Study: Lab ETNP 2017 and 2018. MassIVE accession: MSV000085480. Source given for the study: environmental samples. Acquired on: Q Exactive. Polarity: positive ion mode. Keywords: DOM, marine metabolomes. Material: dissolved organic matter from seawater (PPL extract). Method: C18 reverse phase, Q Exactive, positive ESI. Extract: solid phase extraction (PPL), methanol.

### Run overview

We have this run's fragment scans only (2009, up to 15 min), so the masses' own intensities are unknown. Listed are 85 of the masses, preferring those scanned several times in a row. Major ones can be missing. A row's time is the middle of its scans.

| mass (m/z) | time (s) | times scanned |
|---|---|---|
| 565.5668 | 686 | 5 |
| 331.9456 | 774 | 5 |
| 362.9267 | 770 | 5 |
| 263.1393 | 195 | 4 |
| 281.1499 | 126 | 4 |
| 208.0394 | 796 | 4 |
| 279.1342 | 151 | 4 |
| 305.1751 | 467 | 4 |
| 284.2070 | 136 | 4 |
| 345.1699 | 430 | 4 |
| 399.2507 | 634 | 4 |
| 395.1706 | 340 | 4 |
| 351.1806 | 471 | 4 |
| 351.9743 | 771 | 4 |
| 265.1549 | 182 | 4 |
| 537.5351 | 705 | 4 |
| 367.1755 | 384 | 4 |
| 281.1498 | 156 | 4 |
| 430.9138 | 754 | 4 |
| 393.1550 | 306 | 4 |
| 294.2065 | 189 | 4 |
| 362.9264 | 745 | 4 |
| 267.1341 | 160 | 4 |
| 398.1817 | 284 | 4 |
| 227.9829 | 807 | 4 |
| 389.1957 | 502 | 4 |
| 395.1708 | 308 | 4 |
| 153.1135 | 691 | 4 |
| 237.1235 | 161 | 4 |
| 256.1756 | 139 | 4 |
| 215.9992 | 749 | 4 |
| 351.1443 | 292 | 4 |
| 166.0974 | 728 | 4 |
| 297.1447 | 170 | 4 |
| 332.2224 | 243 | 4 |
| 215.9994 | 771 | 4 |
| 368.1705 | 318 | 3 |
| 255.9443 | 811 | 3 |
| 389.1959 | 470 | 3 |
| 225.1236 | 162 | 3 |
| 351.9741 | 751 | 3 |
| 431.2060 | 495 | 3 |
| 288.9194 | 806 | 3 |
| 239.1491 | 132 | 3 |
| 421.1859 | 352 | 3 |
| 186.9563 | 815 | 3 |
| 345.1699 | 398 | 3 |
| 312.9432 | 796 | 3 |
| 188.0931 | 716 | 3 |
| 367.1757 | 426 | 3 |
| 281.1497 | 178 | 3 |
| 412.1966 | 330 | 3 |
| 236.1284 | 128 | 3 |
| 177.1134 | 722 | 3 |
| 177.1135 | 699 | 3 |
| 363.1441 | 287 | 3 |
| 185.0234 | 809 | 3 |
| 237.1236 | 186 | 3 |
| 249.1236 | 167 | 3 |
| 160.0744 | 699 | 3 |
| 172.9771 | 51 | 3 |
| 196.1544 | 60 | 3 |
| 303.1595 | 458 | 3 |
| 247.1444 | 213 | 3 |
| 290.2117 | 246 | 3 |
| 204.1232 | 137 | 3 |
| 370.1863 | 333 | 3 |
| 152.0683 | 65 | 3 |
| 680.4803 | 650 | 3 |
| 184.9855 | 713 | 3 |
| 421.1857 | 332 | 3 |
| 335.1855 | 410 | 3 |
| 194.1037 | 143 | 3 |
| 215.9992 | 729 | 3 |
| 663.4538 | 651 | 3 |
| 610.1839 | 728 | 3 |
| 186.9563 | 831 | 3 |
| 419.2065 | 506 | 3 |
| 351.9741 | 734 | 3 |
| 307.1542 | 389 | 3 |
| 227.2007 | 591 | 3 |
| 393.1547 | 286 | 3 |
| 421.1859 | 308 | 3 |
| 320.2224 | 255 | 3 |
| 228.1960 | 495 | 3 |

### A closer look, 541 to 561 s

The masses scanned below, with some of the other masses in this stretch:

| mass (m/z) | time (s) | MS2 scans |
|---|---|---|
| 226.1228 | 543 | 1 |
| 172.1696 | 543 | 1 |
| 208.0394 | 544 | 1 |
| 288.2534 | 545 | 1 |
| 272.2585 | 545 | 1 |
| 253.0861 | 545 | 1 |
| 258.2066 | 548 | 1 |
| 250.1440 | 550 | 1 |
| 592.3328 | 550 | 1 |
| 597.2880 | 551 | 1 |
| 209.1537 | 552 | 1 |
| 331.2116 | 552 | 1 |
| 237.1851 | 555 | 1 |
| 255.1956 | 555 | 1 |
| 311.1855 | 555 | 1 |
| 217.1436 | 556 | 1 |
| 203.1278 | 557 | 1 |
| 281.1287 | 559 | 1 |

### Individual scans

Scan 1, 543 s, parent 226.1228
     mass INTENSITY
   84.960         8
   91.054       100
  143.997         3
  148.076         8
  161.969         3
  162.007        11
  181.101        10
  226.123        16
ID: Composition C15H16NO+; not identified further. Confidence 1.00.
Peaks: 226.123 C15H16NO+ (precursor); 181.101 C14H13+ (CH3NO lost); 148.076 C9H10NO+ (C6H6 lost); 91.054 C7H7+

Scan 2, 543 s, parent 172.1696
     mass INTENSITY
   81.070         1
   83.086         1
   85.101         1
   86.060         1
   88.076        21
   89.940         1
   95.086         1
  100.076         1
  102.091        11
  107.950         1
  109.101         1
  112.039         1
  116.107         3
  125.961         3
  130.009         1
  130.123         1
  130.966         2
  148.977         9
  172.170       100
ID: Ion C10H22NO+, likely [M+H]+ of C10H21NO; structure open. Confidence 0.99.
Peaks: 172.170 C10H22NO+ (precursor); 116.107 C6H14NO+ (C4H8 lost); 109.101 C8H13+; 102.091 C5H12NO+ (C5H10 lost); 100.076 C5H10NO+ (C5H12 lost); 88.076 C4H10NO+ (C6H12 lost); 81.070 C6H9+
Chance of each structure for C10H21NO [M+H]+: Decanamide, CCCCCCCCCC(N)=O: 12%; N,N-Dimethyloctanamide, CCCCCCCC(=O)N(C)C: 7%; not listed: 81%

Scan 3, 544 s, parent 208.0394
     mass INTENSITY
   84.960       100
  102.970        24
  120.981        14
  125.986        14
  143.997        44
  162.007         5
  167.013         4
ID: Likely calcium adduct ion: CaC7H10N3O2+. Confidence 0.80.

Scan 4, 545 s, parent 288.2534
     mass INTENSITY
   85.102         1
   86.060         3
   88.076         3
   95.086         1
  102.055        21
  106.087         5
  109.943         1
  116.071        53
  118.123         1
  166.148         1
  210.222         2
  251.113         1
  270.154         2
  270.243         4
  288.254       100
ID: [M+H]+ of C16H33NO3; a weak lead is 2-(dodecylamino)-3-hydroxybutanoic acid, CCCCCCCCCCCCNC(C(=O)O)C(C)O or something close to it. Confidence 0.59.
Peaks: 288.254 C16H34NO3+ (precursor); 270.243 C16H32NO2+ (H2O lost); 210.222 C14H28N+ (C2H6O3 lost); 116.071 C5H10NO2+; 106.087 C4H12NO2+; 102.055 C4H8NO2+; 88.076 C4H10NO+; 86.060 C4H8NO+

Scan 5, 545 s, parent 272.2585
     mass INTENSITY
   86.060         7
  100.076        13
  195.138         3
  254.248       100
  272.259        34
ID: Ion C16H34NO2+, likely [M+H]+ of C16H33NO2; structure open. Confidence 0.81.
Peaks: 272.259 C16H34NO2+ (precursor); 254.248 C16H32NO+ (H2O lost); 100.076 C5H10NO+; 86.060 C4H8NO+
Chance of each structure for C16H33NO2 [M+H]+: CCCCCCCCCCCCN1CCOC(O)C1 (in silico): 11%; not listed: 89%

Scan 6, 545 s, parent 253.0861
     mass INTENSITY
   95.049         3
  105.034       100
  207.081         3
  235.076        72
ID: Composition C16H13O3+; not identified further. Confidence 1.00.
Peaks: 235.076 C16H11O2+ (H2O lost); 105.034 C7H5O+

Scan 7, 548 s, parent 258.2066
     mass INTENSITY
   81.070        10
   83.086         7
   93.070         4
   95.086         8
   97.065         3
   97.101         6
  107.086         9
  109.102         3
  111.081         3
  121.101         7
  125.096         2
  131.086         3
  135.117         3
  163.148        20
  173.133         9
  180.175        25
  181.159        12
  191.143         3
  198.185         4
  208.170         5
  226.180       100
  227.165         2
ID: Composition C14H28NO3+; not identified further. Confidence 1.00.
Peaks: 226.180 C13H24NO2+ (CH4O lost); 208.170 C13H22NO+; 181.159 C12H21O+ (C2H7NO2 lost); 180.175 C12H22N+ (C2H6O3 lost); 173.133 C13H17+; 163.148 C12H19+; 121.101 C9H13+; 107.086 C8H11+; 97.101 C7H13+; 95.086 C7H11+; 93.070 C7H9+; 83.086 C6H11+; 81.070 C6H9+

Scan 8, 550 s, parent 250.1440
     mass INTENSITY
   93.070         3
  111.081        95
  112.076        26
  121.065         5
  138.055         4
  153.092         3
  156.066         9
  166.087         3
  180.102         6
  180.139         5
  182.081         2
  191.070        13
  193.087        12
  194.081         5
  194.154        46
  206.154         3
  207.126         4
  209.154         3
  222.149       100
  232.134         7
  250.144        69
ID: Composition C14H20NO3+; not identified further. Confidence 0.98.
Peaks: 250.144 C14H20NO3+ (precursor); 232.134 C14H18NO2+ (H2O lost); 222.149 C13H20NO2+ (CO lost); 194.154 C12H20NO+ (C2O2 lost); 194.081 C10H12NO3+ (C4H8 lost); 193.087 C11H13O3+ (C3H7N lost); 191.070 C11H11O3+ (C3H9N lost); 180.139 C11H18NO+ (C3H2O2 lost); 180.102 C10H14NO2+ (C4H6O lost); 156.066 C7H10NO3+ (C7H10 lost); 138.055 C7H8NO2+; 121.065 C8H9O+; 112.076 C6H10NO+; 111.081 C7H11O+

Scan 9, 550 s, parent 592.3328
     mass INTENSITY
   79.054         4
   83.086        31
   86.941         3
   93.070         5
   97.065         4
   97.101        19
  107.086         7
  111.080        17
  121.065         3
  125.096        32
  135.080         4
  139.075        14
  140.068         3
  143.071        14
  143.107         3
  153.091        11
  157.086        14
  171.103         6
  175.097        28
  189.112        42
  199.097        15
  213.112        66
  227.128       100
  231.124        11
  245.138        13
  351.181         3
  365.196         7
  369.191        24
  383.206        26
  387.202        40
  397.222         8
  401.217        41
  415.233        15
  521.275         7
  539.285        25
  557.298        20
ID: Best ion formula, uncertain: C28H50NO12+.
Peaks: 557.298 C28H45O11+ (H2O + NH3 lost); 539.285 C28H43O10+ (2 H2O + NH3 lost); 521.275 C28H41O9+; 415.233 C21H35O8+; 401.217 C20H33O8+; 397.222 C21H33O7+; 387.202 C19H31O8+; 383.206 C20H31O7+; 369.191 C19H29O7+; 245.138 C12H21O5+; 231.124 C11H19O5+; 227.128 C12H19O4+; 213.112 C11H17O4+; 199.097 C10H15O4+; 189.112 C9H17O4+; 175.097 C8H15O4+; 157.086 C8H13O3+; 153.091 C9H13O2+; 143.071 C7H11O3+; 139.075 C8H11O2+; 125.096 C8H13O+; 111.080 C7H11O+; 107.086 C8H11+; 97.101 C7H13+; 97.065 C6H9O+; 93.070 C7H9+; 83.086 C6H11+; 79.054 C6H7+

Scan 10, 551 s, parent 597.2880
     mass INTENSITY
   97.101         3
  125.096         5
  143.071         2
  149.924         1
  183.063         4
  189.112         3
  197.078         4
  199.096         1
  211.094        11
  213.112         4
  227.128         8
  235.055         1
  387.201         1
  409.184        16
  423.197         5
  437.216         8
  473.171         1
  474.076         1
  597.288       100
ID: Best ion formula, uncertain: C28H46NaO12+.
Peaks: 597.288 C28H46NaO12+ (precursor); 437.216 C21H34NaO8+; 409.184 C19H30NaO8+; 387.201 C19H31O8+; 227.128 C12H19O4+; 213.112 C11H17O4+; 211.094 C9H16NaO4+; 199.096 C10H15O4+; 197.078 C8H14NaO4+; 189.112 C9H17O4+; 183.063 C7H12NaO4+; 143.071 C7H11O3+; 125.096 C8H13O+; 97.101 C7H13+

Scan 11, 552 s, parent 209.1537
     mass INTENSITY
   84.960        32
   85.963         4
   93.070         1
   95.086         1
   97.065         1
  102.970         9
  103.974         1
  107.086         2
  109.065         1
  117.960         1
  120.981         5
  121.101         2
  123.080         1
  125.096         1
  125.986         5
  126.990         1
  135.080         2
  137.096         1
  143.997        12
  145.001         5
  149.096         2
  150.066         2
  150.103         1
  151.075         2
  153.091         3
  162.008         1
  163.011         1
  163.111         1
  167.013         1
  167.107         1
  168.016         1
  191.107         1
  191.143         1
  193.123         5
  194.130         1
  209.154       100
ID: Composition C13H21O2+; not identified further. A better scan would help confirm this.

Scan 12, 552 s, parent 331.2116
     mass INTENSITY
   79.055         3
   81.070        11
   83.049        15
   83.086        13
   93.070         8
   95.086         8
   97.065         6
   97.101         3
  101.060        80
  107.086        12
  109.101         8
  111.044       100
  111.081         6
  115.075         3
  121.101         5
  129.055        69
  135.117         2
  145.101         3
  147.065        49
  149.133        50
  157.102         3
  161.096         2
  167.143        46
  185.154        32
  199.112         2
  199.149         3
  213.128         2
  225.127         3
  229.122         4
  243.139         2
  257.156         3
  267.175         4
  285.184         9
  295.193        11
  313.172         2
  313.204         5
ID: Ion C17H31O6+, likely [M+H]+ of C17H30O6; structure open. Confidence 0.97.
Peaks: 229.122 C15H17O2+; 185.154 C11H21O2+; 167.143 C11H19O+; 149.133 C11H17+; 147.065 C6H11O4+; 129.055 C6H9O3+; 121.101 C9H13+; 111.081 C7H11O+; 111.044 C6H7O2+; 109.101 C8H13+; 107.086 C8H11+; 101.060 C5H9O2+; 97.065 C6H9O+; 95.086 C7H11+; 93.070 C7H9+; 83.086 C6H11+; 83.049 C5H7O+; 81.070 C6H9+
Chance of each structure for C17H30O6 [M+H]+: O=C(O)CCCCCCCCCCOC(=O)CCCCC(=O)O (in silico): 8%; CCCCCCCCC(CC(=O)O)OC(=O)CCCCC(=O)O (in silico): 3%; not listed: 89%

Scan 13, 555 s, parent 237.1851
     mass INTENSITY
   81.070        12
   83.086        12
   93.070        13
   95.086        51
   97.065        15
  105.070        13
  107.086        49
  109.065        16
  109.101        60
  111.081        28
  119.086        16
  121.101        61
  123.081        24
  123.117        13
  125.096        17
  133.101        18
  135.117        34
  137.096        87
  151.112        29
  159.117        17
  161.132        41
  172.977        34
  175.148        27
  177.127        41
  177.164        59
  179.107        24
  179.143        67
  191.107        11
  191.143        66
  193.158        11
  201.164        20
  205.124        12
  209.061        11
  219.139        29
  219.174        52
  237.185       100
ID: Composition C15H25O2+; not identified further. Confidence 1.00.
Peaks: 237.185 C15H25O2+ (precursor); 219.174 C15H23O+ (H2O lost); 201.164 C15H21+ (2 H2O lost); 193.158 C13H21O+ (C2H4O lost); 191.143 C13H19O+ (C2H6O lost); 179.143 C12H19O+ (C3H6O lost); 179.107 C11H15O2+ (C4H10 lost); 177.164 C13H21+ (C2H4O2 lost); 177.127 C12H17O+ (C3H8O lost); 175.148 C13H19+ (C2H6O2 lost); 161.132 C12H17+ (C3H8O2 lost); 159.117 C12H15+; 151.112 C10H15O+ (C5H10O lost); 137.096 C9H13O+; 135.117 C10H15+; 133.101 C10H13+; 125.096 C8H13O+; 123.117 C9H15+; 123.081 C8H11O+; 121.101 C9H13+; 119.086 C9H11+; 111.081 C7H11O+; 109.101 C8H13+; 109.065 C7H9O+; 107.086 C8H11+; 105.070 C8H9+; 97.065 C6H9O+; 95.086 C7H11+; 93.070 C7H9+; 83.086 C6H11+; 81.070 C6H9+

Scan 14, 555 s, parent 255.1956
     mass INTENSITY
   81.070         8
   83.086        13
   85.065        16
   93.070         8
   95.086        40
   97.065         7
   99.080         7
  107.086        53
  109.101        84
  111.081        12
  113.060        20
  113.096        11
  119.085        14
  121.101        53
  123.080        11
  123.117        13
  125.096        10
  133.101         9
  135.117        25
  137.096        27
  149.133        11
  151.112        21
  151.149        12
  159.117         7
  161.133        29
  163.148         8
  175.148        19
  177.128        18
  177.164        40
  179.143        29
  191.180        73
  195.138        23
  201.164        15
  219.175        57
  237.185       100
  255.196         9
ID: Composition C15H27O3+; not identified further. Confidence 1.00.
Peaks: 255.196 C15H27O3+ (precursor); 237.185 C15H25O2+ (H2O lost); 219.175 C15H23O+ (2 H2O lost); 201.164 C15H21+ (3 H2O lost); 195.138 C12H19O2+ (C3H8O lost); 191.180 C14H23+ (CH2O2 + H2O lost); 179.143 C12H19O+ (C3H8O2 lost); 177.164 C13H21+ (C2H6O3 lost); 177.128 C12H17O+; 175.148 C13H19+; 163.148 C12H19+ (C3H8O3 lost); 161.133 C12H17+; 159.117 C12H15+; 151.149 C11H19+; 151.112 C10H15O+; 149.133 C11H17+; 137.096 C9H13O+; 135.117 C10H15+; 133.101 C10H13+; 125.096 C8H13O+; 123.117 C9H15+; 123.080 C8H11O+; 121.101 C9H13+; 119.085 C9H11+; 113.096 C7H13O+; 113.060 C6H9O2+; 111.081 C7H11O+; 109.101 C8H13+; 107.086 C8H11+; 99.080 C6H11O+; 97.065 C6H9O+; 95.086 C7H11+; 93.070 C7H9+; 85.065 C5H9O+; 83.086 C6H11+; 81.070 C6H9+

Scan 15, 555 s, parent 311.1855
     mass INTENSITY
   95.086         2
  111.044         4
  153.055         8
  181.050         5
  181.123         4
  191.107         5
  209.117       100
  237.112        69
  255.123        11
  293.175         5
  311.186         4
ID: Ion C17H27O5+, likely [M+H]+ of C17H26O5; structure open. Confidence 0.83.
Peaks: 311.186 C17H27O5+ (precursor); 293.175 C17H25O4+ (H2O lost); 255.123 C13H19O5+ (C4H8 lost); 237.112 C13H17O4+ (C4H10O lost); 209.117 C12H17O3+; 191.107 C12H15O2+; 181.123 C11H17O2+; 181.050 C9H9O4+; 153.055 C8H9O3+; 111.044 C6H7O2+

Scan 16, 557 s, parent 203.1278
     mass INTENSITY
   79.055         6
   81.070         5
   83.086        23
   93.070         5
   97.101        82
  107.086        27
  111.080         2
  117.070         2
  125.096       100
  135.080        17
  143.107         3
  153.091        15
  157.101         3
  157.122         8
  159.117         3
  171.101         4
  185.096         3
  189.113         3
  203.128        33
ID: Composition C10H19O4+; not identified further. Possibly formed in the source. Confidence 1.00.
Peaks: 203.128 C10H19O4+ (precursor); 171.101 C9H15O3+ (CH4O lost); 157.122 C9H17O2+ (CH2O2 lost); 153.091 C9H13O2+; 135.080 C9H11O+; 125.096 C8H13O+ (C2H6O3 lost); 107.086 C8H11+; 97.101 C7H13+; 93.070 C7H9+; 83.086 C6H11+; 81.070 C6H9+; 79.055 C6H7+

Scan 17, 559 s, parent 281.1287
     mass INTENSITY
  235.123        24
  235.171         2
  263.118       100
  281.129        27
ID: Ion C17H17N2O2+, likely [M+H]+ of C17H16N2O2; structure open. Confidence 0.74.
Peaks: 281.129 C17H17N2O2+ (precursor); 263.118 C17H15N2O+ (H2O lost); 235.123 C16H15N2+ (CH2O2 lost)
Chance of each structure for C17H16N2O2 [M+H]+: 4-(1-phenylbenzimidazol-2-yl)butanoic acid, O=C(O)CCCc1nc2ccccc2n1-c1ccccc1: 32%; 3-hydroxy-1,7-dimethyl-5-phenyl-3H-1,4-benzodiazepin-2-one, Cc1ccc2c(c1)C(c1ccccc1)=NC(O)C(=O)N2C: 5%; CN1C(=O)C(=CNc2cccc(CO)c2)c2ccccc21: 4%; not listed: 59%

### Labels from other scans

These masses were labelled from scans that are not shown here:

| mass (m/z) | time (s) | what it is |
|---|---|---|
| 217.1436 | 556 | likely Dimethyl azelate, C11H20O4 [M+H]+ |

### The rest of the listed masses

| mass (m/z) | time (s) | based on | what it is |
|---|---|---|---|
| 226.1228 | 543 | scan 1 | C15H16NO+ |
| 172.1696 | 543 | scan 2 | probably C10H21NO [M+H]+ |
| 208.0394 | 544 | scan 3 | probably a calcium adduct ion |
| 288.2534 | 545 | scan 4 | tentatively 2-(dodecylamino)-3-hydroxybutanoic acid or an isomer, C16H33NO3 [M+H]+ |
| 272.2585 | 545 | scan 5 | probably C16H33NO2 [M+H]+ |
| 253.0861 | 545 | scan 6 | C16H13O3+ |
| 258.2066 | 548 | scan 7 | C14H28NO3+ |
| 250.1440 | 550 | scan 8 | C14H20NO3+ |
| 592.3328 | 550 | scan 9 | tentatively C28H50NO12+ |
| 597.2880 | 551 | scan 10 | tentatively C28H46NaO12+ |
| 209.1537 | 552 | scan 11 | probably C13H21O2+ |
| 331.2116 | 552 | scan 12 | probably C17H30O6 [M+H]+ |
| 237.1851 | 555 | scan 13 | C15H25O2+ |
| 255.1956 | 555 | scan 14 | C15H27O3+ |
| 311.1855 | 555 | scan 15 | probably C17H26O5 [M+H]+ |
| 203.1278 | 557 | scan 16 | C10H19O4+ |
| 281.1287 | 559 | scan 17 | probably C17H16N2O2 [M+H]+ |